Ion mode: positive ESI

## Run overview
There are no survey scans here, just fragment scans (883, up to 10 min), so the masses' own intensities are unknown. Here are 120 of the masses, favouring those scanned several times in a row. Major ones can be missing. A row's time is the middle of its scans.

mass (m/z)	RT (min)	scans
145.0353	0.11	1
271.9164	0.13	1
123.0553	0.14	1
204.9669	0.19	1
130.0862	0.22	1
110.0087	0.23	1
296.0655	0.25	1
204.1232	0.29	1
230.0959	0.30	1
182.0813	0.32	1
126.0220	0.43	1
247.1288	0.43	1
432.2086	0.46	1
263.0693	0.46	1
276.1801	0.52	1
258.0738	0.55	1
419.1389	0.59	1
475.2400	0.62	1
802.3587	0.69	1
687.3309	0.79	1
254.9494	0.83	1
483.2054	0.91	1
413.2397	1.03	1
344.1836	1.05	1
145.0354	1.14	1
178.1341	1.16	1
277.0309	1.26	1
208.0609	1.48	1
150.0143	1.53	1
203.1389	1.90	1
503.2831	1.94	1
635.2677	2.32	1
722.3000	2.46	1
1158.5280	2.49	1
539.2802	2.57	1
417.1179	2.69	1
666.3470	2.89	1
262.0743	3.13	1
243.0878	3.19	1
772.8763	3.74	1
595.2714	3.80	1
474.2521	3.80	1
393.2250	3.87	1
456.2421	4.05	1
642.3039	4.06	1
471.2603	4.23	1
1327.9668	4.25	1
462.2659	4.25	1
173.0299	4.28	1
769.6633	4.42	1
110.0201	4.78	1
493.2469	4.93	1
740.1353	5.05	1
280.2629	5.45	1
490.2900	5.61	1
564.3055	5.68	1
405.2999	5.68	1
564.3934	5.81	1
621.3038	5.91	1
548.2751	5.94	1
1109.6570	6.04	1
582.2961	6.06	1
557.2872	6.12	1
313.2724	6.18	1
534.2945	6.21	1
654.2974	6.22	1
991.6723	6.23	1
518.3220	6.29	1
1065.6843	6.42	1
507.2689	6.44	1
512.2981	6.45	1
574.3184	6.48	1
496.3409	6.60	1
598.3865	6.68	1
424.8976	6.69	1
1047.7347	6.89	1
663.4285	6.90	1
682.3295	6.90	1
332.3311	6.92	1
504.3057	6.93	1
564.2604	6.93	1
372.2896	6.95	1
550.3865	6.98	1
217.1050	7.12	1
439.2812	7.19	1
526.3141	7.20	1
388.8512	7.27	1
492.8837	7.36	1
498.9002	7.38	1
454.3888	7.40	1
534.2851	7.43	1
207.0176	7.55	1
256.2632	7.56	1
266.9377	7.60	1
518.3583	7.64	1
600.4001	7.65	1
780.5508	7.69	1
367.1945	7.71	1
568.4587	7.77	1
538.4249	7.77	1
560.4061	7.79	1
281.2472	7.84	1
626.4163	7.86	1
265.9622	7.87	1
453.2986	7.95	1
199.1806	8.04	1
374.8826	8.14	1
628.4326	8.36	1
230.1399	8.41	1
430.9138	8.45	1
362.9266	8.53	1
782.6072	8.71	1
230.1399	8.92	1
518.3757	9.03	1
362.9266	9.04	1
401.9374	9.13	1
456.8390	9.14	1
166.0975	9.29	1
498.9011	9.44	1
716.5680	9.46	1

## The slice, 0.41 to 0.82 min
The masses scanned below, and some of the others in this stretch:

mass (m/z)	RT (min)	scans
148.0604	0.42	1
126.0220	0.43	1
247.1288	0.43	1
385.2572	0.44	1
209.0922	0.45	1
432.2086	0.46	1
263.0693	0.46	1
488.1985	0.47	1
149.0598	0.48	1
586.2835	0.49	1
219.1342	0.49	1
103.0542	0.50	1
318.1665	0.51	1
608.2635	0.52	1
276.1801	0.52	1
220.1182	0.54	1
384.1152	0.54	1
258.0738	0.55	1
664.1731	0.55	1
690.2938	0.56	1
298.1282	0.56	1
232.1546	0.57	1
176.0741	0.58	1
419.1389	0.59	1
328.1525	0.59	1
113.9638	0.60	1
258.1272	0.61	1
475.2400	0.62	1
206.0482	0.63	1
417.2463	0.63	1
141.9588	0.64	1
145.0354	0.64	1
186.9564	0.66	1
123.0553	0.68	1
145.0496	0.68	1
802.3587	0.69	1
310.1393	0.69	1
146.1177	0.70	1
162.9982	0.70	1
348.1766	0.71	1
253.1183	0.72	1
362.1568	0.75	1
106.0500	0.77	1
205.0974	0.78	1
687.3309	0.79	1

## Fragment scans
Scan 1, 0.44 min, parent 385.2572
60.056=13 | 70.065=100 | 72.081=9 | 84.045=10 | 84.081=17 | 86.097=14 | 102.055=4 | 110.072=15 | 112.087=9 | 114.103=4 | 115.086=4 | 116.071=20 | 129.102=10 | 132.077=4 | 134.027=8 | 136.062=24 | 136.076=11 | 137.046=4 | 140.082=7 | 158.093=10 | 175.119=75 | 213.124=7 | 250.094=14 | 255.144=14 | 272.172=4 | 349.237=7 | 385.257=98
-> [M+H]+ of C17H32N6O4; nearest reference CCC(C)C(N)C(=O)N1CCCC1C(=O)NC(CCCN=C(N)N)C(=O)O, or a close isomer.
Peak assignments:
  70.065 C4H8N+
  72.081 C4H10N+
  84.045 C4H6NO+
  84.081 C5H10N+
  86.097 C5H12N+
  110.072 C5H8N3+
  112.087 C5H10N3+
  114.103 C5H12N3+
  115.086 C5H11N2O+
  116.071 C5H10NO2+
  140.082 C6H10N3O+
  158.093 C6H12N3O2+
  175.119 C6H15N4O2+
  272.172 C11H22N5O3+
  385.257 C17H33N6O4+ precursor

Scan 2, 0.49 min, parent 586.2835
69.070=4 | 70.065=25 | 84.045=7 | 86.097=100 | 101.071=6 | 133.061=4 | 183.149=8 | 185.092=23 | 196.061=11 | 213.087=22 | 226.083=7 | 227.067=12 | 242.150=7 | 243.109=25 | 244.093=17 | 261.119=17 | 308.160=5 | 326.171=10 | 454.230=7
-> Likely formula C24H39N7O10 ([M+H]+, ion C24H40N7O10+). Class: Polypeptides.
Ranked candidates for C24H39N7O10 [M+H]+:
  CCC(C)C(NC(=O)C1CCCN1C(=O)C(N)CC(=O)O)C(=O)NC(CCC(N)=O)C(=O)NC(CC(N)=O)C(=O)O (in silico) (0.17)
  other (0.83)
Peak assignments:
  69.070 C5H9+
  70.065 C4H8N+
  84.045 C4H6NO+
  86.097 C5H12N+
  101.071 C4H9N2O+
  133.061 C4H9N2O3+
  183.149 C10H19N2O+
  185.092 C8H13N2O3+
  196.061 C9H10NO4+
  213.087 C9H13N2O4+
  226.083 C9H12N3O4+
  227.067 C9H11N2O5+
  242.150 C11H20N3O3+
  243.109 C9H15N4O4+
  244.093 C9H14N3O5+
  261.119 C9H17N4O5+
  308.160 C15H22N3O4+
  326.171 C15H24N3O5+
  454.230 C20H32N5O7+

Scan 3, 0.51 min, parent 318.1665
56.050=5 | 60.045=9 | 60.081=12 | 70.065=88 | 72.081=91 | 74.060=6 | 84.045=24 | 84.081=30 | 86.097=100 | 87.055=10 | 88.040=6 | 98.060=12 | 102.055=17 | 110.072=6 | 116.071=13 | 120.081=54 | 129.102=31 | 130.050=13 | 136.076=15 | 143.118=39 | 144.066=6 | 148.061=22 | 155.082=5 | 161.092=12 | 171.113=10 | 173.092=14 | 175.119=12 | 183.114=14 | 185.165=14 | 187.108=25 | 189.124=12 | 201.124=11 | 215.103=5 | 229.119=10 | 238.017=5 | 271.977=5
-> Likely formula C13H23N3O6 ([M+H]+, ion C13H24N3O6+).
Peak assignments:
  56.050 C3H6N+
  60.045 C2H6NO+
  60.081 C3H10N+
  70.065 C4H8N+
  72.081 C4H10N+
  74.060 C3H8NO+
  84.045 C4H6NO+
  84.081 C5H10N+
  86.097 C5H12N+
  87.055 C3H7N2O+
  88.040 C3H6NO2+
  98.060 C5H8NO+
  102.055 C4H8NO2+
  110.072 C5H8N3+
  116.071 C5H10NO2+
  120.081 C8H10N+
  129.102 C6H13N2O+
  130.050 C5H8NO3+
  136.076 C8H10NO+
  143.118 C7H15N2O+
  144.066 C6H10NO3+
  148.061 C5H10NO4+
  155.082 C7H11N2O2+
  161.092 C6H13N2O3+
  171.113 C8H15N2O2+
  173.092 C7H13N2O3+
  183.114 C9H15N2O2+
  185.165 C10H21N2O+
  187.108 C8H15N2O3+
  189.124 C8H17N2O3+
  201.124 C9H17N2O3+
  215.103 C9H15N2O4+
  229.119 C10H17N2O4+ loss of C3H7NO2

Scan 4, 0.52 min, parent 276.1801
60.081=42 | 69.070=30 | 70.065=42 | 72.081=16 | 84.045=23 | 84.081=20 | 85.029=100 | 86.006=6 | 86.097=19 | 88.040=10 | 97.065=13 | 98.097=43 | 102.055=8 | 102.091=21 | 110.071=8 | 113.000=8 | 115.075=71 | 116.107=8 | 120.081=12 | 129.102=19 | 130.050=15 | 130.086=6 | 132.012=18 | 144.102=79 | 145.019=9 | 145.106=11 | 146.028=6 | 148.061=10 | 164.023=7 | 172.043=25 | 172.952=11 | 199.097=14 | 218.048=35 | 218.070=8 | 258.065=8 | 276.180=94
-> Lipid: CAR 6:0;O (C13H25NO5, [M+H]+). The places of the oxygens and of any double bond are not determined.
Peak assignments:
  60.081 C3H10N+
  69.070 C5H9+
  70.065 C4H8N+
  72.081 C4H10N+
  84.045 C4H6NO+
  84.081 C5H10N+
  85.029 C4H5O2+
  86.097 C5H12N+
  88.040 C3H6NO2+
  97.065 C6H9O+
  98.097 C6H12N+
  102.055 C4H8NO2+
  102.091 C5H12NO+
  115.075 C6H11O2+
  116.107 C6H14NO+
  120.081 C8H10N+
  130.050 C5H8NO3+
  130.086 C6H12NO2+
  144.102 C7H14NO2+
  148.061 C5H10NO4+
  199.097 C10H15O4+
  276.180 C13H26NO5+ precursor

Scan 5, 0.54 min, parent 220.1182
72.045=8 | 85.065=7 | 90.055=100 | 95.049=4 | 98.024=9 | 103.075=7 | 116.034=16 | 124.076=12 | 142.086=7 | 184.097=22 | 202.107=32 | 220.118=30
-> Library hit: pantothenic acid; C9H17NO5; [M+H]+; CC(C)(CO)C(O)C(=O)NCCC(=O)O. Class: Organic oxygen compounds > Organooxygen compounds.
Peak assignments:
  72.045 C3H6NO+
  85.065 C5H9O+
  90.055 C3H8NO2+
  95.049 C6H7O+
  98.024 C4H4NO2+
  103.075 C5H11O2+ (piece *C(O)C(C)(C)CO)
  116.034 C4H6NO3+ (piece *C(=O)NCCC(=O)O)
  124.076 C7H10NO+
  142.086 C7H12NO2+ loss of C2H6O3
  184.097 C9H14NO3+ loss of 2 H2O
  202.107 C9H16NO4+ loss of H2O
  220.118 C9H18NO5+ precursor

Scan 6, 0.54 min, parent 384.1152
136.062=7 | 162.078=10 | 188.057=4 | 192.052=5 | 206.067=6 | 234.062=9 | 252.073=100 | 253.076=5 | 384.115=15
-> S-N6-succinyladenosine, C14H17N5O8, [M+H]+, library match (level 2). SMILES c1nc(NC(CC(=O)O)C(=O)O)c2ncn(C3OC(CO)C(O)C3O)c2n1. Compound class: Nucleosides, nucleotides, and analogues > Purine nucleosides.
Peak assignments:
  136.062 C5H6N5+ protonated adenine
  162.078 C7H8N5+
  188.057 C8H6N5O+
  192.052 C7H6N5O2+
  206.067 C8H8N5O2+
  234.062 C9H8N5O3+
  252.073 C9H10N5O4+ (piece *n1cnc2c(NC(CC(=O)O)C(=O)O)ncnc21)
  384.115 C14H18N5O8+ precursor

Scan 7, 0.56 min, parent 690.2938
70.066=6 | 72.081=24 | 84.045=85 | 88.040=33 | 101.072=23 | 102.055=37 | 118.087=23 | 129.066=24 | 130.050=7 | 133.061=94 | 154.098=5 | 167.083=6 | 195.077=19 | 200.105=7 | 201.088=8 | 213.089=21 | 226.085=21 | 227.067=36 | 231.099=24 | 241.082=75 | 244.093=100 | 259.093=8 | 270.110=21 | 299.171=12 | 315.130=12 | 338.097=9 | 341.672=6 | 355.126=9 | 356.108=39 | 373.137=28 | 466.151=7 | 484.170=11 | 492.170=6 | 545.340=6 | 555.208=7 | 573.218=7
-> Likely formula C27H43N7O14 ([M+H]+, ion C27H44N7O14+).
Ranked candidates for C27H43N7O14 [M+H]+:
  CC(NC(=O)C(CCC(N)=O)NC(=O)C(CC(=O)O)NC(=O)C(CCC(=O)O)NC(=O)C(N)CCC(=O)O)C(=O)NC(C(=O)O)C(C)C (in silico) (0.19)
  other (0.81)
Peak assignments:
  70.066 C4H8N+
  72.081 C4H10N+
  84.045 C4H6NO+
  88.040 C3H6NO2+
  101.072 C4H9N2O+
  102.055 C4H8NO2+
  118.087 C5H12NO2+
  129.066 C5H9N2O2+
  130.050 C5H8NO3+
  133.061 C4H9N2O3+
  154.098 C7H12N3O+
  195.077 C9H11N2O3+
  201.088 C9H9N6+
  213.089 C10H9N6+
  226.085 C10H8N7+
  227.067 C9H11N2O5+
  231.099 C10H11N6O+
  241.082 C10H13N2O5+
  244.093 C9H14N3O5+
  315.130 C12H19N4O6+
  355.126 C14H19N4O7+
  484.170 C24H26N3O8+

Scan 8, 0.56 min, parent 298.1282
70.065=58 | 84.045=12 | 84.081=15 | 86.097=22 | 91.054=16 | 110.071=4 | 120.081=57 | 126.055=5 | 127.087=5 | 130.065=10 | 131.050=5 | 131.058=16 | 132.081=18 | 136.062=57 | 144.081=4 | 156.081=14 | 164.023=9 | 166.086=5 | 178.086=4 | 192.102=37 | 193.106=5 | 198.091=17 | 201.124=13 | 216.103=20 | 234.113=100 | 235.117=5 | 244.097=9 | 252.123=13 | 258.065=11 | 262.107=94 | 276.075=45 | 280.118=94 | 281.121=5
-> Likely formula C14H19NO6 ([M+H]+, ion C14H20NO6+).
Ranked candidates for C14H19NO6 [M+H]+:
  O=C(O)C(Cc1ccccc1)NCC1(O)OCC(O)C1O (0.25)
  O=C(O)C(Cc1ccccc1)NCC(=O)C(O)C(O)CO (0.09)
  other (0.66)
Peak assignments:
  70.065 C4H8N+
  84.045 C4H6NO+
  84.081 C5H10N+
  86.097 C5H12N+
  91.054 C7H7+
  120.081 C8H10N+
  126.055 C6H8NO2+
  130.065 C9H8N+
  131.050 C9H7O+
  132.081 C9H10N+
  144.081 C10H10N+
  156.081 C11H10N+
  166.086 C9H12NO2+
  178.086 C10H12NO2+
  192.102 C11H14NO2+
  198.091 C13H12NO+
  216.103 C13H14NO2+
  234.113 C13H16NO3+ loss of CH2O2 + H2O
  244.097 C14H14NO3+ loss of 3 H2O
  252.123 C13H18NO4+ loss of CH2O2
  262.107 C14H16NO4+ loss of 2 H2O
  280.118 C14H18NO5+ loss of H2O

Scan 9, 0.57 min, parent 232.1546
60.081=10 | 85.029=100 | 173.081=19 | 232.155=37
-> CAR 4:0, C11H21NO4, [M+H]+; acylcarnitine by its class-specific fragments.
Peak assignments:
  60.081 C3H10N+
  85.029 C4H5O2+
  173.081 C8H13O4+ loss of C3H9N
  232.155 C11H22NO4+ precursor

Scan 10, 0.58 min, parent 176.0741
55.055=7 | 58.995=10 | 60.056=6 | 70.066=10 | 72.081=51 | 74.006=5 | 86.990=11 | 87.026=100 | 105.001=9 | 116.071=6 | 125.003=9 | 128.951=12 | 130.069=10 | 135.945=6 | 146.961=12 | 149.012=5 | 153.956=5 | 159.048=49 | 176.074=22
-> Likely formula C7H13NO2S ([M+H]+, ion C7H14NO2S+). Class: Carboxylic acids and derivatives.
Ranked candidates for C7H13NO2S [M+H]+:
  5,6-dimethylthiomorpholine-3-carboxylic acid, CC1NC(C(=O)O)CSC1C (0.30)
  2-propan-2-yl-1,3-thiazolidine-4-carboxylic acid, CC(C)C1NC(C(=O)O)CS1 (0.11)
  2-propyl-1,3-thiazolidine-4-carboxylic acid, CCCC1NC(C(=O)O)CS1 (0.09)
  other (0.50)
Peak assignments:
  55.055 C4H7+
  58.995 C2H3S+
  70.066 C4H8N+
  72.081 C4H10N+
  74.006 C2H4NS+
  86.990 C3H3OS+ loss of C4H11NO
  87.026 C4H7S+ loss of C3H7NO2
  105.001 C3H5O2S+ loss of C4H9N
  116.071 C5H10NO2+ loss of C2H4S
  130.069 C6H12NS+ loss of CH2O2
  159.048 C7H11O2S+ loss of NH3
  176.074 C7H14NO2S+ precursor

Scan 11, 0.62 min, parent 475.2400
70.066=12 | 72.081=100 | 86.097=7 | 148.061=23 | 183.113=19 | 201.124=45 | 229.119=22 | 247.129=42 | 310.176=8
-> Likely formula C20H34N4O9 ([M+H]+, ion C20H35N4O9+). Class: Polypeptides.
Ranked candidates for C20H34N4O9 [M+H]+:
  CC(C)C(NC(=O)C(N)CCC(=O)O)C(=O)NC(C(=O)NC(CCC(=O)O)C(=O)O)C(C)C (in silico) (0.20)
  other (0.80)
Peak assignments:
  70.066 C4H8N+
  72.081 C4H10N+
  86.097 C5H12N+
  148.061 C5H10NO4+
  183.113 C9H15N2O2+
  201.124 C9H17N2O3+
  229.119 C10H17N2O4+
  247.129 C10H19N2O5+
  310.176 C15H24N3O4+

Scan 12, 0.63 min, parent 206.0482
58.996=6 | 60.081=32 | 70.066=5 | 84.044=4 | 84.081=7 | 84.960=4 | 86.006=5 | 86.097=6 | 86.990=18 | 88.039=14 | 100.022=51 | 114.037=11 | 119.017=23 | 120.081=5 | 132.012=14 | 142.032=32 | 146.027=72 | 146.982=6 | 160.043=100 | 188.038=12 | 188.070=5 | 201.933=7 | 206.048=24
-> Likely formula C7H11NO4S ([M+H]+, ion C7H12NO4S+). Class: Carboxylic acids and derivatives.
Peak assignments:
  58.996 C2H3S+
  60.081 C3H10N+
  70.066 C4H8N+
  84.044 C4H6NO+
  84.081 C5H10N+
  86.006 C3H4NS+
  86.097 C5H12N+
  86.990 C3H3OS+
  88.039 C3H6NO2+
  100.022 C4H6NS+
  114.037 C5H8NS+ loss of C2H4O4
  119.017 C4H7O2S+ loss of C3H5NO2
  132.012 C4H6NO2S+ loss of C3H6O2
  142.032 C6H8NOS+ loss of CH2O2 + H2O
  146.027 C5H8NO2S+ loss of C2H4O2
  160.043 C6H10NO2S+ loss of CH2O2
  188.038 C7H10NO3S+ loss of H2O
  206.048 C7H12NO4S+ precursor

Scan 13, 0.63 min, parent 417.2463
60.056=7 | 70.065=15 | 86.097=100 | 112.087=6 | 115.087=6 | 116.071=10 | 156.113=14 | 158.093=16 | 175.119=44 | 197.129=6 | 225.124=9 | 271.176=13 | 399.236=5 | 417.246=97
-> Likely formula C17H32N6O6 ([M+H]+, ion C17H33N6O6+). Class: Polypeptides.
Peak assignments:
  70.065 C4H8N+
  86.097 C5H12N+
  112.087 C5H10N3+
  115.087 C5H11N2O+
  116.071 C5H10NO2+
  156.113 C7H14N3O+
  158.093 C6H12N3O2+
  175.119 C6H15N4O2+
  197.129 C10H17N2O2+
  225.124 C11H17N2O3+
  271.176 C12H23N4O3+
  399.236 C17H31N6O5+ loss of H2O
  417.246 C17H33N6O6+ precursor

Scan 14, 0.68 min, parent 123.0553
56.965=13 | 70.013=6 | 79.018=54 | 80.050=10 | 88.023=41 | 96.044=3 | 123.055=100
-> Likely formula C6H6N2O ([M+H]+, ion C6H7N2O+).
Ranked candidates for C6H6N2O [M+H]+:
  Nicotinamide, NC(=O)c1cccnc1 (0.42)
  other (0.58)
Peak assignments:
  79.018 C5H3O+ loss of CH4N2
  80.050 C5H6N+ loss of HNCO
  96.044 C5H6NO+ loss of HCN
  123.055 C6H7N2O+ precursor

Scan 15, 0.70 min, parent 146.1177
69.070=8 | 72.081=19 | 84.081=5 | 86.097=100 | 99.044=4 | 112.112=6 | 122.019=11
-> Composition C7H16NO2+; not identified further. Class: Carboxylic acids and derivatives.
Peak assignments:
  69.070 C5H9+ loss of C2H7NO2
  72.081 C4H10N+ loss of C3H6O2
  84.081 C5H10N+ loss of C2H6O2
  86.097 C5H12N+ loss of C2H4O2

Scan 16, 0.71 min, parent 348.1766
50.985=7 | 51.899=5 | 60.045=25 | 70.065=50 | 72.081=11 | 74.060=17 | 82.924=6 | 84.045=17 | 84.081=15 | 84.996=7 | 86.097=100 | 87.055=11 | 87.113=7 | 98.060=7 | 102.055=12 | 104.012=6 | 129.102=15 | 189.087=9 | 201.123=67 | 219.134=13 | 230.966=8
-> Likely formula C14H25N3O7 ([M+H]+, ion C14H26N3O7+). Class: Polypeptides.
Peak assignments:
  60.045 C2H6NO+
  70.065 C4H8N+
  72.081 C4H10N+
  74.060 C3H8NO+
  84.045 C4H6NO+
  84.081 C5H10N+
  86.097 C5H12N+
  87.055 C3H7N2O+
  98.060 C5H8NO+
  102.055 C4H8NO2+
  129.102 C6H13N2O+
  189.087 C7H13N2O4+
  201.123 C9H17N2O3+
  219.134 C9H19N2O4+

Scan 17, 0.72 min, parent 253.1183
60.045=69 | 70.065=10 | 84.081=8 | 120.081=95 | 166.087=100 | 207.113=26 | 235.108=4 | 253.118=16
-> Level 2: Ser-phe | C12H16N2O4 | [M+H]+ | N(C(=O)C(N)CO)C(Cc1ccccc1)C(=O)O. Class: Organic acids and derivatives > Carboxylic acids and derivatives.
Peak assignments:
  60.045 C2H6NO+
  70.065 C4H8N+
  84.081 C5H10N+
  120.081 C8H10N+ phenylalanine immonium
  166.087 C9H12NO2+ (piece *NC(Cc1ccccc1)C(=O)O)
  207.113 C11H15N2O2+ loss of CH2O2
  235.108 C12H15N2O3+ loss of H2O
  253.118 C12H17N2O4+ precursor

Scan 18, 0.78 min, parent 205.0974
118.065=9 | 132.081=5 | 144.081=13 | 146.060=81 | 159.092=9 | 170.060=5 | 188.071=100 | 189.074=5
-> [M+H]+ of Tryptophan (C11H12N2O2); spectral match. NC(Cc1c[nH]c2ccccc12)C(=O)O The spectrum does not separate it from O=C(O)CNCc1c[nH]c2ccccc12. Compound class: Organoheterocyclic compounds / Indoles and derivatives.
Peak assignments:
  118.065 C8H8N+ loss of C3H5NO2
  132.081 C9H10N+ loss of C2H3NO2
  144.081 C10H10N+ loss of CH3NO2
  146.060 C9H8NO+ loss of C2H5NO
  159.092 C10H11N2+ loss of CH2O2
  170.060 C11H8NO+ loss of H2O + NH3
  188.071 C11H10NO2+ loss of NH3

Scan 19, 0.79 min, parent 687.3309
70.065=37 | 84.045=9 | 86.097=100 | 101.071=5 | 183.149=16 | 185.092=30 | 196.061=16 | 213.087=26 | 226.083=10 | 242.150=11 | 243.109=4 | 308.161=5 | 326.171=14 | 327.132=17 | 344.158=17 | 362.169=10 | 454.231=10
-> Likely formula C28H46N8O12 ([M+H]+, ion C28H47N8O12+).
Ranked candidates for C28H46N8O12 [M+H]+:
  CCC(C)C(NC(=O)C1CCCN1C(=O)C(N)CC(=O)O)C(=O)NC(CCC(N)=O)C(=O)NC(CC(N)=O)C(=O)NC(C(=O)O)C(C)O (in silico) (0.16)
  other (0.84)
Peak assignments:
  70.065 C4H8N+
  84.045 C4H6NO+
  86.097 C5H12N+
  101.071 C4H9N2O+
  183.149 C10H19N2O+
  185.092 C8H13N2O3+
  196.061 C9H10NO4+
  213.087 C9H13N2O4+
  242.150 C11H20N3O3+
  243.109 C9H15N4O4+
  326.171 C15H24N3O5+

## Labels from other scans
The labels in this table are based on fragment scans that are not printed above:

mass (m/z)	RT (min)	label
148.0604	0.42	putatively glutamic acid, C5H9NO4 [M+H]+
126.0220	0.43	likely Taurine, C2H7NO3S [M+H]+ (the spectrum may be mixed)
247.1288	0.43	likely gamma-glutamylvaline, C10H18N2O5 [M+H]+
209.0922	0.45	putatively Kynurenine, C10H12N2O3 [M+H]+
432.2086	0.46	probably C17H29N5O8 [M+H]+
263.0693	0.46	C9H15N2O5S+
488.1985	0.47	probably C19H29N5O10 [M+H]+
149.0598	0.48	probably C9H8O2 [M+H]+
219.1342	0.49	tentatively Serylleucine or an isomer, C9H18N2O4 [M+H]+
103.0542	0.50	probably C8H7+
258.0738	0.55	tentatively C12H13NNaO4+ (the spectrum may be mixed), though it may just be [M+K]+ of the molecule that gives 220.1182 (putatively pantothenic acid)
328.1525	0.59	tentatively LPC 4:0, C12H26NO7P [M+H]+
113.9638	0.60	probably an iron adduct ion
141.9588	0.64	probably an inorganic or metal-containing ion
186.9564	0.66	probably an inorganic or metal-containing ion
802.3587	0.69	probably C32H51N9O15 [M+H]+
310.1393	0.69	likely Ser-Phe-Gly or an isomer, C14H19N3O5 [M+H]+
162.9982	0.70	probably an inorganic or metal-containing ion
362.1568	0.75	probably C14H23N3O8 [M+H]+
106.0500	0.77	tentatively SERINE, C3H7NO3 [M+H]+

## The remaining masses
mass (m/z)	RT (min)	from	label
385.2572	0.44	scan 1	tentatively CCC(C)C(N)C(=O)N1CCCC1C(=O)NC(CCCN=C(N)N)C(=O)O or an isomer, C17H32N6O4 [M+H]+
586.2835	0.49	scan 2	probably C24H39N7O10 [M+H]+
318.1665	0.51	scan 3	probably C13H23N3O6 [M+H]+
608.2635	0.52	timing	probably [M+Na]+ of the molecule that gives 586.2835 (C24H39N7O10)
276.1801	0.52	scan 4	CAR 6:0;O, C13H25NO5 [M+H]+
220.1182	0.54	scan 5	putatively pantothenic acid, C9H17NO5 [M+H]+
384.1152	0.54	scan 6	putatively S-N6-succinyladenosine, C14H17N5O8 [M+H]+
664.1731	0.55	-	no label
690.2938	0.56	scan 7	probably C27H43N7O14 [M+H]+
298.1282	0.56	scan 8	probably C14H19NO6 [M+H]+
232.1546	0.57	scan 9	CAR 4:0, C11H21NO4 [M+H]+
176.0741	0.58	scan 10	probably C7H13NO2S [M+H]+
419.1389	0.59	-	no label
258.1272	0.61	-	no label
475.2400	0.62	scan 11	probably C20H34N4O9 [M+H]+
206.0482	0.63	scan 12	probably C7H11NO4S [M+H]+
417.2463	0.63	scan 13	probably C17H32N6O6 [M+H]+
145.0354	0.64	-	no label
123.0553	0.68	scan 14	probably C6H6N2O [M+H]+
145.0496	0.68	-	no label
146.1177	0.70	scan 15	C7H16NO2+
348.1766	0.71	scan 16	probably C14H25N3O7 [M+H]+
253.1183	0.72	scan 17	putatively Ser-phe, C12H16N2O4 [M+H]+
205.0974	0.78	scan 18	putatively Tryptophan or an isomer, C11H12N2O2 [M+H]+
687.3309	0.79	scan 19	probably C28H46N8O12 [M+H]+

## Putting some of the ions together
- At 0.49 min, 2 masses probably come from one molecule, C24H39N7O10: 586.2835 [M+H]+ and 608.2635 [M+Na]+.